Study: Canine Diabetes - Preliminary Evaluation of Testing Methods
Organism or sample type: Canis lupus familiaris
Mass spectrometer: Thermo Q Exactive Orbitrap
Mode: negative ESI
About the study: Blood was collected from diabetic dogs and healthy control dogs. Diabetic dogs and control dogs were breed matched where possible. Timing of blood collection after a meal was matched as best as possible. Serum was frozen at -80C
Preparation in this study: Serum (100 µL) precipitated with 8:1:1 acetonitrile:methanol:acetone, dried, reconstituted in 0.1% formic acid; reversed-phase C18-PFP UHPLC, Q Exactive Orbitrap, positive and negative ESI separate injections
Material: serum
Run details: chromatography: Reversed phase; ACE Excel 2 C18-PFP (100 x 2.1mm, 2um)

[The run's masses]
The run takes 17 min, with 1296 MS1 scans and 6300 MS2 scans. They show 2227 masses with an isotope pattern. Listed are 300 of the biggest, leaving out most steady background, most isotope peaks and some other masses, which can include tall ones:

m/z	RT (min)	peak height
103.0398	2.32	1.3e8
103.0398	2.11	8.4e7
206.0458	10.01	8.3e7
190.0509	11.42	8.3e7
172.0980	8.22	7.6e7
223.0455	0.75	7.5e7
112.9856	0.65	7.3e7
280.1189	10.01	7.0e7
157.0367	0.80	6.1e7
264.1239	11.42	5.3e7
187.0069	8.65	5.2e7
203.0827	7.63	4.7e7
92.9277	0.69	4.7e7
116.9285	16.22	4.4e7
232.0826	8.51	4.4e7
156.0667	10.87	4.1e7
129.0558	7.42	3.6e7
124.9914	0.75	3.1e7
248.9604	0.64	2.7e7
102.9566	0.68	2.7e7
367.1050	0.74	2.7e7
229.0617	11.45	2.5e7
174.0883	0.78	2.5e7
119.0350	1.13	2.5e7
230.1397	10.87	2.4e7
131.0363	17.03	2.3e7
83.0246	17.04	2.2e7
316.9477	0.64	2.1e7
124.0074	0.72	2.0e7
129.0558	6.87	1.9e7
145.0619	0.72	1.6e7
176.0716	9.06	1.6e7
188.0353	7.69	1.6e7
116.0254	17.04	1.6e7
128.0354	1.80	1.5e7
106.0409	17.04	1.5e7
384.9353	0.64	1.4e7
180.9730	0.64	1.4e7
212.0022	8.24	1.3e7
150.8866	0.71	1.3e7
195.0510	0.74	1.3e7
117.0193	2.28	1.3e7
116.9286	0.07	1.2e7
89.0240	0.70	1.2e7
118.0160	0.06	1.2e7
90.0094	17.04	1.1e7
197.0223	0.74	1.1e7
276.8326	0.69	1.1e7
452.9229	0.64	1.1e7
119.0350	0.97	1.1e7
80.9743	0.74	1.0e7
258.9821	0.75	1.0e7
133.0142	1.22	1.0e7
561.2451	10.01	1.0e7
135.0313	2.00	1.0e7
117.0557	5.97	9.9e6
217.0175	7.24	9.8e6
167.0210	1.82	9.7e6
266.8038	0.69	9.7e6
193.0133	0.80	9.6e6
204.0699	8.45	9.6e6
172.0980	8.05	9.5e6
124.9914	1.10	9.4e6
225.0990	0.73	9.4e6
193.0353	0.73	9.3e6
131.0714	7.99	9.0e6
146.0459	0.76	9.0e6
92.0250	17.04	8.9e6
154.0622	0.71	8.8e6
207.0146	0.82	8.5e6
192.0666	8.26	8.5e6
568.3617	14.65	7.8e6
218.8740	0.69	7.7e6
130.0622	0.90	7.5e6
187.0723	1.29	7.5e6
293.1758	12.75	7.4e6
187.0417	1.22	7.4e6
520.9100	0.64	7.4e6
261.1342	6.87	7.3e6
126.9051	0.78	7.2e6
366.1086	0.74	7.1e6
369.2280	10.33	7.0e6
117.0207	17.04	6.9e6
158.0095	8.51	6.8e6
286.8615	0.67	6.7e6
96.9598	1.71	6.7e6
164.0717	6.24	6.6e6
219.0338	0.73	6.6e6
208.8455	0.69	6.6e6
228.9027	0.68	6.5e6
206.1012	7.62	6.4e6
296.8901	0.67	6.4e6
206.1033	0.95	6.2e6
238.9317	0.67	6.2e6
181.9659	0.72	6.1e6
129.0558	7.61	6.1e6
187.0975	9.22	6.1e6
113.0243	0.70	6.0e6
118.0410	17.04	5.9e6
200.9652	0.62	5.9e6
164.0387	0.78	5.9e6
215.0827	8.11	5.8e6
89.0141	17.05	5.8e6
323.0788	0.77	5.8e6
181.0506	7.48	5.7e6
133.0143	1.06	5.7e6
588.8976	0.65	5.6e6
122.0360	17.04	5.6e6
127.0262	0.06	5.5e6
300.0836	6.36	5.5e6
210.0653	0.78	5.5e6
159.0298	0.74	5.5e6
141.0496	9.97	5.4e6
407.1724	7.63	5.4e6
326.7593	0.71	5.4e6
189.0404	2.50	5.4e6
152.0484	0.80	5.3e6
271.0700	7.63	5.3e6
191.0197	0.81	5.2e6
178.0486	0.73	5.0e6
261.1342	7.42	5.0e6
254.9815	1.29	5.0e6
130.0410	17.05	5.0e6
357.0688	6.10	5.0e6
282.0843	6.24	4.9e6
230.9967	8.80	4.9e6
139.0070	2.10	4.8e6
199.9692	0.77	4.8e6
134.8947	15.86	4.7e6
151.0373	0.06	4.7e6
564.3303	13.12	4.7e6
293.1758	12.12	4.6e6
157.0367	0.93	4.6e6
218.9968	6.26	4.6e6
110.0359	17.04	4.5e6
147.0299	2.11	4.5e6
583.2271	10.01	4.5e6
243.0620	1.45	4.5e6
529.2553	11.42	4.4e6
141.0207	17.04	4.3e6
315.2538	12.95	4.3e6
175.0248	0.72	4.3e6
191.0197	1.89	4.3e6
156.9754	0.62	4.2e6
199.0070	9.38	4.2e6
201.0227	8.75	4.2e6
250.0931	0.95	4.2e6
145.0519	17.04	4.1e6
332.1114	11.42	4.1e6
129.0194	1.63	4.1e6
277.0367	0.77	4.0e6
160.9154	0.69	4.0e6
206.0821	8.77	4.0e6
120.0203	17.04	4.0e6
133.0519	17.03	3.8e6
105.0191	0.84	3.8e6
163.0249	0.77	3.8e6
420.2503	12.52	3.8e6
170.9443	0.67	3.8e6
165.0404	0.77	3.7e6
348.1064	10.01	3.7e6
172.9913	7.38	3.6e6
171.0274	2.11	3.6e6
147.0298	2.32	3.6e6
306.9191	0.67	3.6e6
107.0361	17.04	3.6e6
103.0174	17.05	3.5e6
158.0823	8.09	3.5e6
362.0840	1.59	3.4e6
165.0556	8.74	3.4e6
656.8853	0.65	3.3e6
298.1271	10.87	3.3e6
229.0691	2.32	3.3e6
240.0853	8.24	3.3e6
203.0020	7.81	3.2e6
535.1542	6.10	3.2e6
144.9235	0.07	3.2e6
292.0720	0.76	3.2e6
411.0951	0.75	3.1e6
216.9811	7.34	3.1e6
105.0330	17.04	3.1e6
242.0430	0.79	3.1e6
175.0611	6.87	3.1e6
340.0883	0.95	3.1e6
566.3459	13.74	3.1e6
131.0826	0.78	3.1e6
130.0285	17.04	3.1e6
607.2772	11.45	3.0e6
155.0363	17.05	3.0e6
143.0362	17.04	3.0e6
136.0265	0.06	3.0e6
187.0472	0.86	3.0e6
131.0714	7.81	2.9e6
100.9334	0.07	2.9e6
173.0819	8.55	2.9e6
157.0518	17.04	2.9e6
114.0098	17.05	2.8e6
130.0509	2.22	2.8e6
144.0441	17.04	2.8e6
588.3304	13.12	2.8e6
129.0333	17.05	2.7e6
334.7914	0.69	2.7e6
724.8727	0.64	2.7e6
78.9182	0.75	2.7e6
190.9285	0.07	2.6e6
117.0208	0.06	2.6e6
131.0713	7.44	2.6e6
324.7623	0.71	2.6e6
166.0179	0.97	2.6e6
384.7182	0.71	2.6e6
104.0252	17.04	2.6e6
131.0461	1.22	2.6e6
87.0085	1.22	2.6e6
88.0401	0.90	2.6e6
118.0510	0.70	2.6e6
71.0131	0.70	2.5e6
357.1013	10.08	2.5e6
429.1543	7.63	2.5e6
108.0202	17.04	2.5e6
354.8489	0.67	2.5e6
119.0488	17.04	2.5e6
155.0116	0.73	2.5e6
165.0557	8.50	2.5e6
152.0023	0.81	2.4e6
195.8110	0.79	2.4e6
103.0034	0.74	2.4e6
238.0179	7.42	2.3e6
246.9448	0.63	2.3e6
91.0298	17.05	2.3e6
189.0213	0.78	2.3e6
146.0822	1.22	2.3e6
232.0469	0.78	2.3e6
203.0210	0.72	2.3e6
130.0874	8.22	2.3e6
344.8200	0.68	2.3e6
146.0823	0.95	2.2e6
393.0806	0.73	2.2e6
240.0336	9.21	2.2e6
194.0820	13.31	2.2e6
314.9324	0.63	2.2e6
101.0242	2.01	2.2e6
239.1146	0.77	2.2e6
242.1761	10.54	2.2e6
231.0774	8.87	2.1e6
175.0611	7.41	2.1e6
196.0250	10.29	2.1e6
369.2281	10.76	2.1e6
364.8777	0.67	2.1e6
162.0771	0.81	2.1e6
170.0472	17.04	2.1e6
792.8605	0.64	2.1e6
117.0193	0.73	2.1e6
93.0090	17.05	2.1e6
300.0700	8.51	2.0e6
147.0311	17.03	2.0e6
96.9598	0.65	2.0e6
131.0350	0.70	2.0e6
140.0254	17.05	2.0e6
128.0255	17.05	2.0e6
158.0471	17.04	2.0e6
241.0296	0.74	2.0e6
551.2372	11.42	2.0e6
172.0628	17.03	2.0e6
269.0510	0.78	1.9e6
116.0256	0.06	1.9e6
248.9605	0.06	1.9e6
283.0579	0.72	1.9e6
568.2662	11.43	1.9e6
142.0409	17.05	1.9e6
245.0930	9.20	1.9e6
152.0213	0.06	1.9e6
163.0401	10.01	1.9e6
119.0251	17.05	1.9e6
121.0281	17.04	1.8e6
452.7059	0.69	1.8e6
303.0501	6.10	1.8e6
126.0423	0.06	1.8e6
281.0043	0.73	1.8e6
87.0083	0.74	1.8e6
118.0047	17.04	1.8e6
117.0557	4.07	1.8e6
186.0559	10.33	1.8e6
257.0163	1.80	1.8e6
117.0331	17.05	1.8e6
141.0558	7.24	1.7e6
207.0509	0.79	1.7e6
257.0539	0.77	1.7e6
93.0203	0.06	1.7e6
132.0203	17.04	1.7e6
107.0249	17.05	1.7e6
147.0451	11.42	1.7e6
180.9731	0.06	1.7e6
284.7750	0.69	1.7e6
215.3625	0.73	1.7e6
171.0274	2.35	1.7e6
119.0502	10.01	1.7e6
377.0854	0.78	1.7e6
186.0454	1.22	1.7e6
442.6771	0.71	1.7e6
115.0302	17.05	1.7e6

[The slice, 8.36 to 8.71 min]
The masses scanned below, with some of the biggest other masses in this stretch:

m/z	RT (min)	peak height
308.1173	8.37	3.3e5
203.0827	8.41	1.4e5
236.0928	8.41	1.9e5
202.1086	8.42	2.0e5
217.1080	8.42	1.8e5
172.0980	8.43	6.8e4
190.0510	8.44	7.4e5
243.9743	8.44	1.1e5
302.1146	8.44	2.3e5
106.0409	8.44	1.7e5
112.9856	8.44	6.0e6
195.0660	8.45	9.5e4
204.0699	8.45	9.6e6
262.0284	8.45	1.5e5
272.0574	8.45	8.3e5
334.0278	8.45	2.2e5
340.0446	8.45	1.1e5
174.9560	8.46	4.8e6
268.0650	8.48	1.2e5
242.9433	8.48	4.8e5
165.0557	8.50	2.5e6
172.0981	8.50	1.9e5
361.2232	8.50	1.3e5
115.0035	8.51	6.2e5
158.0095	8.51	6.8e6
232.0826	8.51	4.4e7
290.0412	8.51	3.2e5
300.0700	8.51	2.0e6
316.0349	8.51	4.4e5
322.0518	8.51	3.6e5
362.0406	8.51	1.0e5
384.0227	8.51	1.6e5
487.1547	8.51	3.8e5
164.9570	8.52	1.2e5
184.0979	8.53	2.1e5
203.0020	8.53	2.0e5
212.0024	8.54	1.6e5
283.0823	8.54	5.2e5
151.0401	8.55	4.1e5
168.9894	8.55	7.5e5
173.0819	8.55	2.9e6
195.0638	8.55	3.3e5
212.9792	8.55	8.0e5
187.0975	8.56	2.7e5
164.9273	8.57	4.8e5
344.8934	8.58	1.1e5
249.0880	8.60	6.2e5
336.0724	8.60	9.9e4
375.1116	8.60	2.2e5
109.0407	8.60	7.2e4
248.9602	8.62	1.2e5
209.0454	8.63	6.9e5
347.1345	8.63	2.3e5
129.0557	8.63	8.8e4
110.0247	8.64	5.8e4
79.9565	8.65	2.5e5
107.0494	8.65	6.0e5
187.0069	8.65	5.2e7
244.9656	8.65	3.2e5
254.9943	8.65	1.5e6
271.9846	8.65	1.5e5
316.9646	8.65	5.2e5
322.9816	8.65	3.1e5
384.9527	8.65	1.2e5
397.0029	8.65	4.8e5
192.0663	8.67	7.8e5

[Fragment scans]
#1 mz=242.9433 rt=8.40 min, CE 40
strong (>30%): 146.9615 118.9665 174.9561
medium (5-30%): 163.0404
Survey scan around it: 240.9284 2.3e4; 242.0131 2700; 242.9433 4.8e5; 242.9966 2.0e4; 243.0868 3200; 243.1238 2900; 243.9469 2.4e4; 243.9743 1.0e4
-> Reads as inorganic or metal-containing ion.

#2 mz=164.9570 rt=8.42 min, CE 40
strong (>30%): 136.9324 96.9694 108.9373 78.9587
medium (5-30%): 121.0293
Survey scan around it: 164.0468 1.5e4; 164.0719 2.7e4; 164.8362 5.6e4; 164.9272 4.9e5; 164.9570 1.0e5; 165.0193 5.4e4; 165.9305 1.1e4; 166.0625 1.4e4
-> Reads as inorganic or metal-containing ion. The spectrum may be mixed.

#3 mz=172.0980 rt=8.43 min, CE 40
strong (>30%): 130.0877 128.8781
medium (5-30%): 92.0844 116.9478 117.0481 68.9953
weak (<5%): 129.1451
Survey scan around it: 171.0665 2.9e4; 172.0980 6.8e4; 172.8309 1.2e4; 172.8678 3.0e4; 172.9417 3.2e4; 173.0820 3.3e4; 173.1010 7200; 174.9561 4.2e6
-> C8H14NO3-; most likely C8H15NO3 as [M-H]-. No structure assigned.
Ranked candidates for C8H15NO3 [M-H]-:
  0.17 N-acetyl-l-leucine, CC(=O)NC(CC(C)C)C(=O)O
  0.08 N-Acetyl-allo-isoleucine, CCC(C)C(NC(C)=O)C(=O)O
  0.05 N-acetyl-d-norleucine, CCCCC(NC(C)=O)C(=O)O
  0.05 6-Acetamidohexanoic acid, CC(=O)NCCCCCC(=O)O
  0.65 not listed
Peak formulas, by exact mass:
  130.0877: C6H12NO2-

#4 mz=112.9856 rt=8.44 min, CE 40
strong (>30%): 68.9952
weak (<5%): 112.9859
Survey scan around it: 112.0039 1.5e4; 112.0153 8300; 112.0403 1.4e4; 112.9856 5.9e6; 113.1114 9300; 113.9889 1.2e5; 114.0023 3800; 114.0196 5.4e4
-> Likely Trifluoroacetic acid, O=C(O)C(F)(F)F (C2HF3O2, [M-H]-).
Ranked candidates for C2HF3O2 [M-H]-:
  0.81 Trifluoroacetic acid, O=C(O)C(F)(F)F
  0.19 not listed
Peak formulas, by exact mass:
  68.9952: CF3-
  112.9859: C2F3O2- precursor

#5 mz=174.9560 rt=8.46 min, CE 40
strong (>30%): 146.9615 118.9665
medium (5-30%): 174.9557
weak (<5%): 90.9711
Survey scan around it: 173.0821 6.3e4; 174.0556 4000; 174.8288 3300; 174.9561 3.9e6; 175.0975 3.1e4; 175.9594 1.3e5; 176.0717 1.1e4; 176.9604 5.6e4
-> Likely calcium adduct ion: CaC3H3O6-.

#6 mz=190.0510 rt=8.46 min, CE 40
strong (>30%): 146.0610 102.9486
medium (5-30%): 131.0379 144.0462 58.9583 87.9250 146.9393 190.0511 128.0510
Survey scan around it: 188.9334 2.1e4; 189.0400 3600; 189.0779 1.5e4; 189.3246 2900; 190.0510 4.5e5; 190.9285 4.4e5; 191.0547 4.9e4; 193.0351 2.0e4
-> The ion is C10H8NO3-. Likely class: Indoles and derivatives.
Peak formulas, by exact mass:
  128.0510: C9H6N-
  131.0379: C8H5NO-•
  144.0462: C9H6NO-
  146.0610: C9H8NO-
  190.0511: C10H8NO3- precursor

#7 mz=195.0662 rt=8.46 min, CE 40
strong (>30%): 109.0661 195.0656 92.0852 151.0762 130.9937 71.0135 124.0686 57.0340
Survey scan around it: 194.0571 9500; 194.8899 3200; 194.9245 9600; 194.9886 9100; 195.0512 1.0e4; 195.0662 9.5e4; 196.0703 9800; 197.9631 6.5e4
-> The ion is C10H11O4-.
Ranked candidates for C10H12O4 [M-H]-:
  0.20 Divaric acid, CCCc1cc(O)cc(O)c1C(=O)O
  0.06 Ustethylinic acid, CCc1cc(O)c(C)c(O)c1C(=O)O
  0.74 not listed
Peak formulas, by exact mass:
  57.0340: C3H5O-
  71.0135: C3H3O2-
  109.0661: C7H9O-
  151.0762: C9H11O2-
  195.0656: C10H11O4- precursor

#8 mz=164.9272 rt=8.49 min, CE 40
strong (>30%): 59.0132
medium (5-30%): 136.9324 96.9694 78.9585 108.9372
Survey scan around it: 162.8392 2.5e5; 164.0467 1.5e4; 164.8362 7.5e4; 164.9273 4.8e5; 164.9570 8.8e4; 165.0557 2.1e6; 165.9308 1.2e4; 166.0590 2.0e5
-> Reads as inorganic or metal-containing ion. A better scan would help confirm this. The spectrum may be mixed.

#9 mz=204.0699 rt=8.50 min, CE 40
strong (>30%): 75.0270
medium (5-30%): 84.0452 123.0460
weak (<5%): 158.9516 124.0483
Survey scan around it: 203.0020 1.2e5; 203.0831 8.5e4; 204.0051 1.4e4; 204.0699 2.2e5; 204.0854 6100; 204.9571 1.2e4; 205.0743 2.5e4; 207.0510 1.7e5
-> The ion is C8H14NO3S-.
Peak formulas, by exact mass:
  75.0270: C3H7S-
  84.0452: C4H6NO-
  123.0460: C7H7O2-

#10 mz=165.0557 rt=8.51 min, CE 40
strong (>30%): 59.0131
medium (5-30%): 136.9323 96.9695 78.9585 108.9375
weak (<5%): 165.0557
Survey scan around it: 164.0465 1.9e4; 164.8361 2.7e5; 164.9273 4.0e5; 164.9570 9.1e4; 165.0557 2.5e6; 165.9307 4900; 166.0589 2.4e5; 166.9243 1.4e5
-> The ion is C9H9O3-.
Peak formulas, by exact mass:
  59.0131: C2H3O2-
  165.0557: C9H9O3- precursor

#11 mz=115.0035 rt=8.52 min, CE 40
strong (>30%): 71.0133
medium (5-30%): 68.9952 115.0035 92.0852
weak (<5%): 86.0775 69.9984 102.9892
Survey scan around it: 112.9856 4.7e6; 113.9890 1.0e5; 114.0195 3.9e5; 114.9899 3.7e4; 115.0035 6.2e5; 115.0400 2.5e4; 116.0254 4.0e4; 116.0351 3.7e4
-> The ion is C4H3O4-.
Peak formulas, by exact mass:
  71.0133: C3H3O2-
  115.0035: C4H3O4- precursor

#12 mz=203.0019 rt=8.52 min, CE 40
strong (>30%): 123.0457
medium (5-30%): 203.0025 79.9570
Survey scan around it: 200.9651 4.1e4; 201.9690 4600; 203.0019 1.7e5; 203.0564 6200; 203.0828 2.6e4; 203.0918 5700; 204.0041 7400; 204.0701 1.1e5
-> C7H7O5S-; most likely C7H8O5S as [M-H]-. No structure assigned. Likely class: Organic sulfuric acids and derivatives.
Ranked candidates for C7H8O5S [M-H]-:
  0.07 [3-(hydroxymethyl)phenyl] hydrogen sulfate, O=S(=O)(O)Oc1cccc(CO)c1 (in silico)
  0.06 O=S(=O)(O)Oc1ccccc1CO (in silico)
  0.03 [4-(hydroxymethyl)phenyl] hydrogen sulfate, O=S(=O)(O)Oc1ccc(CO)cc1 (in silico)
  0.84 not listed
Peak formulas, by exact mass:
  123.0457: C7H7O2-
  203.0025: C7H7O5S- precursor

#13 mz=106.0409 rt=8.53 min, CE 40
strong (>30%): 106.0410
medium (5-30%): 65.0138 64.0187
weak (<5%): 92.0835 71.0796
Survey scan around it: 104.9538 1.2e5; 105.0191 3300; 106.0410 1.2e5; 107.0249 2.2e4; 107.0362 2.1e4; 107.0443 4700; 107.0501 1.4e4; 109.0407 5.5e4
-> C5H4N3-; most likely C5H5N3 as [M-H]-. No structure assigned.
Ranked candidates for C5H5N3 [M-H]-:
  0.06 2-(1-aminoethylidene)propanedinitrile, CC(N)=C(C#N)C#N
  0.05 CC(CC#N)=NC#N (in silico)
  0.89 not listed
Peak formulas, by exact mass:
  64.0187: C4H2N-
  65.0138: C3HN2-
  106.0410: C5H4N3- precursor

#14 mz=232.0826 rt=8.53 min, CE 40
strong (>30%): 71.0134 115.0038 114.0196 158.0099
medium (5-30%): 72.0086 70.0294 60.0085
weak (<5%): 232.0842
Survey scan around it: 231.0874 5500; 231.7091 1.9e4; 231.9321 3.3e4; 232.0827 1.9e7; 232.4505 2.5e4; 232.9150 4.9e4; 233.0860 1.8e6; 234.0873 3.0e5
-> C9H14NO6-; most likely C9H15NO6 as [M-H]-. No structure assigned.
Ranked candidates for C9H15NO6 [M-H]-:
  0.39 Nalpha-(tert-butoxycarbonyl)-l-aspartic acid, CC(C)(C)OC(=O)NC(CC(=O)O)C(=O)O
  0.61 not listed
Peak formulas, by exact mass:
  60.0085: CH2NO2-
  70.0294: C3H4NO-
  71.0134: C3H3O2-
  72.0086: C2H2NO2-
  114.0196: C4H4NO3-
  115.0038: C4H3O4-
  158.0099: C5H4NO5-
  232.0842: C9H14NO6- precursor

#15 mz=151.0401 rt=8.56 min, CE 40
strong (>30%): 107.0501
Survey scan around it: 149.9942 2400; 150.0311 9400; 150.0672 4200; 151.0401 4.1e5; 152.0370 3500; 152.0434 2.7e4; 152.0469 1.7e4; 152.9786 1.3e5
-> C8H7O3-; most likely C8H8O3 as [M-H]-. No structure assigned.
Ranked candidates for C8H8O3 [M-H]-:
  0.19 4-hydroxyphenylacetic acid, O=C(O)Cc1ccc(O)cc1
  0.03 Mandelic acid, O=C(O)C(O)c1ccccc1
  0.78 not listed
Peak formulas, by exact mass:
  107.0501: C7H7O-

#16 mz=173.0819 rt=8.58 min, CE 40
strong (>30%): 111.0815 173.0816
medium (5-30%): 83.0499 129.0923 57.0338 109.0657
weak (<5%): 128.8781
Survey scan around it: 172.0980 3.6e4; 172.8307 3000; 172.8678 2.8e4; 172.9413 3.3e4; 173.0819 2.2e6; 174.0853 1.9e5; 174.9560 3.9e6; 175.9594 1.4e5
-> Neutral formula C8H14O4 ([M-H]-); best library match Suberic acid, SMILES O=C(O)CCCCCCC(=O)O. In shorthand, FA 8:1;O2.
Peak formulas, by exact mass:
  57.0338: C3H5O-
  83.0499: C5H7O-
  109.0657: C7H9O-
  111.0815: C7H11O-
  129.0923: C7H13O2-
  173.0816: C8H13O4- precursor

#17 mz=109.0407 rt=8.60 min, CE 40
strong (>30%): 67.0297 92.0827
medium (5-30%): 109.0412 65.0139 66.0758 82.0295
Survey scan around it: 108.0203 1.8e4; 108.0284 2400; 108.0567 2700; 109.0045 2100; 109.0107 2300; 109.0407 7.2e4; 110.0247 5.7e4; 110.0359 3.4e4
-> C5H5N2O-; most likely C5H6N2O as [M-H]-. No structure assigned.
Ranked candidates for C5H6N2O [M-H]-:
  0.43 N-[(Z)-2-cyanoethenyl]acetamide, CC(=O)NC=CC#N
  0.08 N-(1-cyanoethenyl)acetamide, C=C(C#N)NC(C)=O
  0.49 not listed
Peak formulas, by exact mass:
  65.0139: C3HN2-
  67.0297: C3H3N2-
  82.0295: C4H4NO-
  109.0412: C5H5N2O- precursor

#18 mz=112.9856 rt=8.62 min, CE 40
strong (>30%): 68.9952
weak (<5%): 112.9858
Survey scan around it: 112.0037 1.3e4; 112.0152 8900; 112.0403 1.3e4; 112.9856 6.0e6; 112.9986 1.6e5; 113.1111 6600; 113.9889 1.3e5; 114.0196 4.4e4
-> Likely Trifluoroacetic acid, O=C(O)C(F)(F)F (C2HF3O2, [M-H]-). A better scan would help confirm this.
Ranked candidates for C2HF3O2 [M-H]-:
  0.77 Trifluoroacetic acid, O=C(O)C(F)(F)F
  0.23 not listed
Peak formulas, by exact mass:
  68.9952: CF3-
  112.9858: C2F3O2- precursor

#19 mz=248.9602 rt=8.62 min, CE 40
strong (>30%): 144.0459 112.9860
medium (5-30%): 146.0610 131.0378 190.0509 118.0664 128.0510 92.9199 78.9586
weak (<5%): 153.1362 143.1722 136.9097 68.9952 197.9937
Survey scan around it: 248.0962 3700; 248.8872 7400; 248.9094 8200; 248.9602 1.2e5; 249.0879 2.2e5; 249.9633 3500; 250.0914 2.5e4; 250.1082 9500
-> Reads as inorganic or metal-containing ion. A better scan would help confirm this. The spectrum may be mixed.

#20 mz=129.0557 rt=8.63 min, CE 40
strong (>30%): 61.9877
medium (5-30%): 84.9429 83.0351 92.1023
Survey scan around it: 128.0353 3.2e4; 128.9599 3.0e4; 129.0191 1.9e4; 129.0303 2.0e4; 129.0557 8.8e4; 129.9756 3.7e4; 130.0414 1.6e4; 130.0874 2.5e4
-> The ion is C6H9O3-. Some main peaks are unassigned, so the spectrum may be mixed. The spectrum may be mixed.

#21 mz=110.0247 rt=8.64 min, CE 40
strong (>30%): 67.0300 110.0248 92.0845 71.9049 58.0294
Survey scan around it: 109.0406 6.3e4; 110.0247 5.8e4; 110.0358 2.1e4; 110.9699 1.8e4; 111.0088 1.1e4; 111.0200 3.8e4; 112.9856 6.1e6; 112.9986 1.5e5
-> C5H4NO2-; most likely C5H5NO2 as [M-H]-. No structure assigned. Some main peaks are unassigned, so the spectrum may be mixed.

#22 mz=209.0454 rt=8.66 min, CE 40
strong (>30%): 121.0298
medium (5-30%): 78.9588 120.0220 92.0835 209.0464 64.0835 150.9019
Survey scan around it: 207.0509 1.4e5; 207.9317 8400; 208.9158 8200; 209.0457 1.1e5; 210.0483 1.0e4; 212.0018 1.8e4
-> C10H9O5-; most likely C10H10O5 as [M-H]-. No structure assigned.
Peak formulas, by exact mass:
  120.0220: C7H4O2-•
  121.0298: C7H5O2-
  209.0464: C10H9O5- precursor

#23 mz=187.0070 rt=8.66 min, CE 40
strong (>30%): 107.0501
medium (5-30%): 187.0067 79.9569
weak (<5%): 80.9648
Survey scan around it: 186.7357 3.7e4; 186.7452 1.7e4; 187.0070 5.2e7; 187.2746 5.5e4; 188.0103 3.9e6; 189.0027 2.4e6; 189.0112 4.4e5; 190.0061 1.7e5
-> Likely p-Cresol sulfate, Cc1ccc(OS(=O)(=O)O)cc1 (C7H8O4S, [M-H]-).
Ranked candidates for C7H8O4S [M-H]-:
  0.74 p-Cresol sulfate, Cc1ccc(OS(=O)(=O)O)cc1
  0.05 o-cresol sulfate, Cc1ccccc1OS(=O)(=O)O
  0.21 not listed
Peak formulas, by exact mass:
  80.9648: HO3S-
  107.0501: C7H7O-
  187.0067: C7H7O4S- precursor

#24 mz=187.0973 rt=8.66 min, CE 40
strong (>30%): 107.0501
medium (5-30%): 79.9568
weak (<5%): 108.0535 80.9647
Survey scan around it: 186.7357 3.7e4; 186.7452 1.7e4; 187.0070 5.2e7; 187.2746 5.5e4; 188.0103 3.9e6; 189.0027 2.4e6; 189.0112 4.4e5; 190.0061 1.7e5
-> C9H15O4-; most likely C9H16O4 as [M-H]-. No structure assigned.
Ranked candidates for C9H16O4 [M-H]-:
  0.09 3,4-dimethylheptanedioic acid, CC(CCC(=O)O)C(C)CC(=O)O
  0.05 Azelaic acid, O=C(O)CCCCCCCC(=O)O
  0.86 not listed
Peak formulas, by exact mass:
  107.0501: C7H7O-

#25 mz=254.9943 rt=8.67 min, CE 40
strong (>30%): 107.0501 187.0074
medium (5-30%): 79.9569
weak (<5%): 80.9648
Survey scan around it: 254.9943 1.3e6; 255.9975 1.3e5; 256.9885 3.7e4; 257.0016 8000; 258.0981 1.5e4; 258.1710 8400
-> Appears at about the same time as scan 23, and the two masses fit one molecule, C7H8O4S, as [M-H]- there and [M-H+HCOONa]- here. That would make the ion C8H8NaO6S-.
Peak formulas, by exact mass:
  80.9648: HO3S-
  107.0501: C7H7O-
  187.0074: C7H7O4S-

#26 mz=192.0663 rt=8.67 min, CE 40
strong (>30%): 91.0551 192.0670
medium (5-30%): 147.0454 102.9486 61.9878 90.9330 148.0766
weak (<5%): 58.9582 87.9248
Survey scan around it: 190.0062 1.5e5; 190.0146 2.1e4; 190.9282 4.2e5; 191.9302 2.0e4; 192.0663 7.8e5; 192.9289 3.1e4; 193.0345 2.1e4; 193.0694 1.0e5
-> Likely N-Formyl-phenylalanine, O=CNC(Cc1ccccc1)C(=O)O (C10H11NO3, [M-H]-).
Ranked candidates for C10H11NO3 [M-H]-:
  0.76 N-Formyl-phenylalanine, O=CNC(Cc1ccccc1)C(=O)O
  0.24 not listed
Peak formulas, by exact mass:
  91.0551: C7H7-
  147.0454: C9H7O2-
  148.0766: C9H10NO-
  192.0670: C10H10NO3- precursor

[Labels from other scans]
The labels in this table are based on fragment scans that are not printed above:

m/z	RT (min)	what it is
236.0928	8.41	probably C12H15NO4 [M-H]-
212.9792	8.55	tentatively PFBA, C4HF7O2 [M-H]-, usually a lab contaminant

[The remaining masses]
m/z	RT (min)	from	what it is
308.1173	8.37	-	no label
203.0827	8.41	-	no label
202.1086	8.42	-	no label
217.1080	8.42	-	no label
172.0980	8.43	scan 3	probably C8H15NO3 [M-H]-
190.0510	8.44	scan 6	C10H8NO3-
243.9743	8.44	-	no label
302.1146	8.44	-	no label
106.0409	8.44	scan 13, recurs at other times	probably C5H5N3 [M-H]- (perhaps background, or a peak's tail)
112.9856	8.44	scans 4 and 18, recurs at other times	likely Trifluoroacetic acid, C2HF3O2 [M-H]-, usually a lab contaminant (perhaps background, or a peak's tail)
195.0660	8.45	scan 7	C10H11O4-
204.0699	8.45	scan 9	C8H14NO3S-
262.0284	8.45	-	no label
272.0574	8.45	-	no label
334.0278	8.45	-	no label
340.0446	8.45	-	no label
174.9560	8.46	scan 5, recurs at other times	probably a calcium adduct ion (perhaps background, or a peak's tail)
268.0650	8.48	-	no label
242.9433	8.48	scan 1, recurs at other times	probably an inorganic or metal-containing ion (perhaps background, or a peak's tail)
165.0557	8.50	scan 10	C9H9O3-
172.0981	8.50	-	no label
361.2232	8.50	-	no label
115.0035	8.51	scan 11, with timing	C4H3O4-, probably an in-source fragment of the molecule that gives 232.0826 (C9H15NO6)
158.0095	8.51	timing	probably an in-source fragment of the molecule that gives 232.0826 (C9H15NO6)
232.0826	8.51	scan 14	probably C9H15NO6 [M-H]-
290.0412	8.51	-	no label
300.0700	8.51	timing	probably [M-H+HCOONa]- of the molecule that gives 232.0826 (C9H15NO6)
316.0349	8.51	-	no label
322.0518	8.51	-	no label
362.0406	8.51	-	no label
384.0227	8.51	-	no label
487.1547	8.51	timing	probably [2M+Na-2H]- of the molecule that gives 232.0826 (C9H15NO6)
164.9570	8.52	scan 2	probably an inorganic or metal-containing ion
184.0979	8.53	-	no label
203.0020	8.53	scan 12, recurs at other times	probably C7H8O5S [M-H]- (perhaps background, or a peak's tail)
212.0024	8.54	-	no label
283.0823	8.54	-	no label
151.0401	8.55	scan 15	probably C8H8O3 [M-H]-
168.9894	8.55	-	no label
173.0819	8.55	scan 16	putatively Suberic acid, C8H14O4 [M-H]-
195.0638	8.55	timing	probably [M+Na-2H]- of the molecule that gives 173.0819 (putatively Suberic acid)
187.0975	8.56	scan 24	probably C9H16O4 [M-H]-
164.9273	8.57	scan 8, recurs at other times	probably an inorganic or metal-containing ion (perhaps background, or a peak's tail)
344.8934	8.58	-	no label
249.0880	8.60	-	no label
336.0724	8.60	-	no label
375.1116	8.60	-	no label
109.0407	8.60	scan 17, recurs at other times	probably C5H6N2O [M-H]- (perhaps background, or a peak's tail)
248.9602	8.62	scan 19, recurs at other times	probably an inorganic or metal-containing ion (perhaps background, or a peak's tail)
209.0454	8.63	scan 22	probably C10H10O5 [M-H]-
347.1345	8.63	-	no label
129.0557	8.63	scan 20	probably C6H9O3- (the spectrum may be mixed)
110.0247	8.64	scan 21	probably C5H5NO2 [M-H]- (the spectrum may be mixed)
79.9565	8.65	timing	probably an in-source fragment of the molecule that gives 187.0069 (likely p-Cresol sulfate)
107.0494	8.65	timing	probably an in-source fragment of the molecule that gives 187.0069 (likely p-Cresol sulfate)
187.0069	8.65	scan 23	likely p-Cresol sulfate, C7H8O4S [M-H]-
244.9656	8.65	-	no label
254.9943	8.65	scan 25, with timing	probably [M-H+HCOONa]- of the molecule that gives 187.0069 (likely p-Cresol sulfate)
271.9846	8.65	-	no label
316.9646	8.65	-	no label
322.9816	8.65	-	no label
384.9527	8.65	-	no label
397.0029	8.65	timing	probably [2M+Na-2H]- of the molecule that gives 187.0069 (likely p-Cresol sulfate)
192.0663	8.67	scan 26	likely N-Formyl-phenylalanine, C10H11NO3 [M-H]-

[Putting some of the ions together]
- At 8.51 min, 5 masses probably come from one molecule, C9H15NO6: 232.0826 [M-H]-, 300.0700 [M-H+HCOONa]-, 487.1547 [2M+Na-2H]-, 115.0035 fragment and 158.0095 fragment.
- At 8.55 min, 2 masses probably come from one molecule, putatively Suberic acid (C8H14O4): 173.0819 [M-H]- and 195.0638 [M+Na-2H]-.
- At 8.65 min, 5 masses probably come from one molecule, likely p-Cresol sulfate (C7H8O4S): 187.0069 [M-H]-, 254.9943 [M-H+HCOONa]-, 397.0029 [2M+Na-2H]-, 79.9565 fragment and 107.0494 fragment.